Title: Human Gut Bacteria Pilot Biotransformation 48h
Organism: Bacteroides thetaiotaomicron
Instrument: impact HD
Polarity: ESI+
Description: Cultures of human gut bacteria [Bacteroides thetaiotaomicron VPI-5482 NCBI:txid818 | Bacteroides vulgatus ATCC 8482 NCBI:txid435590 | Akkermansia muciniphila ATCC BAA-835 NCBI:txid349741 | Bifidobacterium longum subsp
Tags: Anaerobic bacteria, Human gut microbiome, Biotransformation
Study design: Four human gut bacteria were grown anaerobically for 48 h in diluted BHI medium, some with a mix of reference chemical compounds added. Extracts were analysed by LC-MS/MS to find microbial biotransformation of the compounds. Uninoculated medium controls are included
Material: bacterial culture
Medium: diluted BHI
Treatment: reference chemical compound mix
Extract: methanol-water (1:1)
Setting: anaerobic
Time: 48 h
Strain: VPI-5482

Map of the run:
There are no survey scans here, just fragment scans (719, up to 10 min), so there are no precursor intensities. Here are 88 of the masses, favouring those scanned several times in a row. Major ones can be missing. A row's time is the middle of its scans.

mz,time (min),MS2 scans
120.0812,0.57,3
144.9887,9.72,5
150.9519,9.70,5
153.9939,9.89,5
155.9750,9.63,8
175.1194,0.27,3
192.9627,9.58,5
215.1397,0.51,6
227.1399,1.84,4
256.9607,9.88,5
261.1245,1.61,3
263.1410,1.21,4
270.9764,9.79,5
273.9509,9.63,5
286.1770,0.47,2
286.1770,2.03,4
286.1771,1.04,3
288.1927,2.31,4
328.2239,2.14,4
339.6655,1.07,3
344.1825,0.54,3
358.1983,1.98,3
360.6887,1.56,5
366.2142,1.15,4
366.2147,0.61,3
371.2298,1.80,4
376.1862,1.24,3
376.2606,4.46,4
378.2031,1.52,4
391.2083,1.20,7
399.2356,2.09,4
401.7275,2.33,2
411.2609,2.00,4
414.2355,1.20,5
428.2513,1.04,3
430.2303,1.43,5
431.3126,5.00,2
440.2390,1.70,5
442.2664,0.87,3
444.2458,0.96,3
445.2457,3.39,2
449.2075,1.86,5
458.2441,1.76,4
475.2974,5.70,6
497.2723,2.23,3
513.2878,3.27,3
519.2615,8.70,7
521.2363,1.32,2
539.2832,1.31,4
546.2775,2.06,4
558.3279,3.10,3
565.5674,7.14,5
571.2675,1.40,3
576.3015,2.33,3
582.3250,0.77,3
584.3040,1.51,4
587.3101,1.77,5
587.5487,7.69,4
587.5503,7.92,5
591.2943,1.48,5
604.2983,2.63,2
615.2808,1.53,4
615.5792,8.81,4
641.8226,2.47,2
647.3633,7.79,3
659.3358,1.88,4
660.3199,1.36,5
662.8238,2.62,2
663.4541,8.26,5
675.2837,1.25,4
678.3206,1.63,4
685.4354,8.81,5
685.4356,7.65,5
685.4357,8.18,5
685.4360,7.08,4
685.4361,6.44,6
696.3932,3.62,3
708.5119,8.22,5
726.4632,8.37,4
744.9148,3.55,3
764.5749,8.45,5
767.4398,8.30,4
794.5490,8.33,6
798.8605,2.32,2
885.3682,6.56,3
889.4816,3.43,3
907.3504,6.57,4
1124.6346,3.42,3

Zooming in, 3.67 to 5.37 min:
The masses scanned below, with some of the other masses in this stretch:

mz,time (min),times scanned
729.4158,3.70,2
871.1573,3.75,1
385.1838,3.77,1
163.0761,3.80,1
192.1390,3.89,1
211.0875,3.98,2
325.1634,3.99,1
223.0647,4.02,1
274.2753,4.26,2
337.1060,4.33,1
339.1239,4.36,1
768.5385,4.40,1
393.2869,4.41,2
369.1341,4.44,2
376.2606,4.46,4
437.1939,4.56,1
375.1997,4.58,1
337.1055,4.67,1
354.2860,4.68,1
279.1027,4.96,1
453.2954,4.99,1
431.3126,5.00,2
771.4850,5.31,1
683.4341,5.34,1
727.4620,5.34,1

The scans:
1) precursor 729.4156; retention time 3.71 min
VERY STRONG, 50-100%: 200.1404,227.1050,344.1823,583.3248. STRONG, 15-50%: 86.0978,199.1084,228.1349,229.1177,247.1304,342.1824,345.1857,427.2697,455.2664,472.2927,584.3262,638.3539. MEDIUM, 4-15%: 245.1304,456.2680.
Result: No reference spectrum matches. No confident formula. Mass differences fit C3H9NO2 to 638.3539.

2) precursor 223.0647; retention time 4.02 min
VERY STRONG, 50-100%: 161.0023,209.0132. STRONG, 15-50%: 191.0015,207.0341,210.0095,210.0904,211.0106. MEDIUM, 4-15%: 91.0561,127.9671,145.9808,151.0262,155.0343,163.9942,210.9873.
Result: Probably not a sample metabolite as such: iron adduct ion, FeC8H18NONa+. This scan alone may not settle the call. Confidence 0.69.

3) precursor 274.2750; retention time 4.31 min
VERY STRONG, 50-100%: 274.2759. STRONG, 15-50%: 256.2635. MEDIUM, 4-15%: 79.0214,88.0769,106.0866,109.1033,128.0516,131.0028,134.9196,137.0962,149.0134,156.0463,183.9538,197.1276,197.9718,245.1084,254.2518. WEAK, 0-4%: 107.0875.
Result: Ion formula C16H36NO2+; adduct and structure open.

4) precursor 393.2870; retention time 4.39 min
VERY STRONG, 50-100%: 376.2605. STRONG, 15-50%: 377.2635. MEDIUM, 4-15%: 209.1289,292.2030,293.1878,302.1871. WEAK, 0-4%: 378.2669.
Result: Tentatively CC(C)(C)C(=O)Nc1cc(NC(=O)C(C)(C)C)cc(NC(=O)C(C)(C)C)c1 (C21H33N3O3, [M+NH4]+). Confidence 0.67. Class: Benzene and substituted derivatives.
Fragment ions:
- m/z 376.2605 C21H34N3O3+ (NH3 lost)
- m/z 293.1878 C16H25N2O3+
- m/z 292.2030 C16H26N3O2+
- m/z 209.1289 C11H17N2O2+
Structure candidates for C21H33N3O3 [M+NH4]+, most likely first:
- CC(C)(C)C(=O)Nc1cc(NC(=O)C(C)(C)C)cc(NC(=O)C(C)(C)C)c1: 0.67
- N-[3,5-bis(2-methylbutanoylamino)phenyl]-2-methylbutanamide, CCC(C)C(=O)Nc1cc(NC(=O)C(C)CC)cc(NC(=O)C(C)CC)c1: 0.05
- none of these: 0.28

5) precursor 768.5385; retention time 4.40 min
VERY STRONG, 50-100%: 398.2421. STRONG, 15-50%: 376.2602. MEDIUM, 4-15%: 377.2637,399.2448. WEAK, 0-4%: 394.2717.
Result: Comes out with scan 4, and the two masses fit one molecule, C21H33N3O3, as [M+NH4]+ there and [2M+NH4]+ here. Tentatively CC(C)(C)C(=O)Nc1cc(NC(=O)C(C)(C)C)cc(NC(=O)C(C)(C)C)c1 (C21H33N3O3, [2M+NH4]+). Another ion of the same compound would help confirm this. Confidence 0.56.
Fragment ions:
- m/z 398.2421 C18H32N5O5+

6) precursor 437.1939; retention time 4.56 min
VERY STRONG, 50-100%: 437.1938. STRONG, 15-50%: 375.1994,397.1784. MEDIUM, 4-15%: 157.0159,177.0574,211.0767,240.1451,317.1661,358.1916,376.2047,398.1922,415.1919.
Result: Best ion formula, uncertain: C24H30NaO6+. This scan alone may not settle the call.

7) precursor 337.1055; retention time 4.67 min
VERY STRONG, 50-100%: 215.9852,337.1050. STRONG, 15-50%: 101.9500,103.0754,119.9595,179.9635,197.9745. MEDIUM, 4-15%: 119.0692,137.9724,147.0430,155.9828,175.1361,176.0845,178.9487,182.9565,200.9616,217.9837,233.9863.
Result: Ion formula C18H18NaO5+; adduct and structure open. Another ion of the same compound would help confirm this. Some main peaks are unassigned, so the spectrum may be mixed.

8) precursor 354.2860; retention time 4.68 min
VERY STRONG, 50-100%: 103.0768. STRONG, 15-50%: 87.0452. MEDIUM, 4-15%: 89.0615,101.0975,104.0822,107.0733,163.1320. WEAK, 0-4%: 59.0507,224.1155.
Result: Best ion formula, uncertain: C17H40NO6+. This scan alone may not settle the call. Confidence 0.69.
Fragment ions:
- m/z 103.0768 C5H11O2+
- m/z 101.0975 C6H13O+
- m/z 87.0452 C4H7O2+
Structure candidates for C17H36O6 [M+NH4]+, most likely first:
- CCCCOCCOCCOCOCCOCCOCCCC: 0.28
- none of these: 0.72

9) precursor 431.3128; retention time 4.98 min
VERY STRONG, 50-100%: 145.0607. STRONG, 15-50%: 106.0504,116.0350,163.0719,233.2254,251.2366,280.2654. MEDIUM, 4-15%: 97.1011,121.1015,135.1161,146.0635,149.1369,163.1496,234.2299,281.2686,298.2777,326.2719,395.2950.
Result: Ion C22H43N2O6+, likely [M+H]+ of C22H42N2O6; structure open. Confidence 0.90. Class: Carboxylic acids and derivatives. Another ion of the same compound would help confirm this.
Fragment ions:
- m/z 326.2719 C19H36NO3+
- m/z 280.2654 C18H34NO+
- m/z 163.1496 C12H19+
- m/z 163.0719 C5H11N2O4+
- m/z 145.0607 C5H9N2O3+
- m/z 121.1015 C9H13+
- m/z 116.0350 C4H6NO3+
- m/z 106.0504 C3H8NO3+
- m/z 97.1011 C7H13+

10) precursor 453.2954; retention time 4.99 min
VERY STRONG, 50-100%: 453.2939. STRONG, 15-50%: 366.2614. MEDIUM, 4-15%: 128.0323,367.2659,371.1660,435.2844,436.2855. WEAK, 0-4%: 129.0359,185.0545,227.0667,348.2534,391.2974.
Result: Elutes with scan 9, and together they fit one molecule, C22H42N2O6, as [M+H]+ there and [M+Na]+ here. The ion is then C22H42N2NaO6+.

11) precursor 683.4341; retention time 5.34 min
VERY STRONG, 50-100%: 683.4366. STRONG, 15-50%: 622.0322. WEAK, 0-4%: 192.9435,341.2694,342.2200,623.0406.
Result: Best ion formula, uncertain: C35H64NaO11+. Another ion of the same compound would help confirm this.

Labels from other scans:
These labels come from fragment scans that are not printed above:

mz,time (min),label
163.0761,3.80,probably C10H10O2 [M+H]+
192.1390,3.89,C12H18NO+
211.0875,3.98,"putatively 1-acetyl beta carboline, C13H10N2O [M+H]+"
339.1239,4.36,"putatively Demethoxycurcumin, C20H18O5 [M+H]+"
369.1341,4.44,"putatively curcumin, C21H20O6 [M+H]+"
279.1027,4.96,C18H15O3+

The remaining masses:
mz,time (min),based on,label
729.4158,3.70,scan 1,no label
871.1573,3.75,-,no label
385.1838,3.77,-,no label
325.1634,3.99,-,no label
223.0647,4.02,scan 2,probably an iron adduct ion
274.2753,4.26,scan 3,probably C16H36NO2+
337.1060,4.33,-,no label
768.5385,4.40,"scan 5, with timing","probably [2M+NH4]+ of the molecule that gives 393.2869 (C21H33N3O3), usually a lab contaminant"
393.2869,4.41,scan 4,"tentatively CC(C)(C)C(=O)Nc1cc(NC(=O)C(C)(C)C)cc(NC(=O)C(C)(C)C)c1, C21H33N3O3 [M+NH4]+, usually a lab contaminant"
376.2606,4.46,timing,"probably [M+H]+ of the molecule that gives 393.2869 (C21H33N3O3), usually a lab contaminant"
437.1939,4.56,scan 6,tentatively C24H30NaO6+
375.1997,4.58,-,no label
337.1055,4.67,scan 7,probably C18H18NaO5+ (the spectrum may be mixed)
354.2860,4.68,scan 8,tentatively C17H40NO6+
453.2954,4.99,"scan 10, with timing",probably [M+Na]+ of the molecule that gives 431.3126 (C22H42N2O6)
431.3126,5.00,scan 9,probably C22H42N2O6 [M+H]+
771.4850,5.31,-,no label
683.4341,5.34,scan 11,tentatively C35H64NaO11+
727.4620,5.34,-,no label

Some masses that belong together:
- At 4.41 min, 3 masses probably come from one molecule, tentatively CC(C)(C)C(=O)Nc1cc(NC(=O)C(C)(C)C)cc(NC(=O)C(C)(C)C)c1 (C21H33N3O3), usually a lab contaminant: 393.2869 [M+NH4]+, 376.2606 [M+H]+ and 768.5385 [2M+NH4]+.
- At 5.00 min, 2 masses probably come from one molecule, C22H42N2O6: 431.3126 [M+H]+ and 453.2954 [M+Na]+.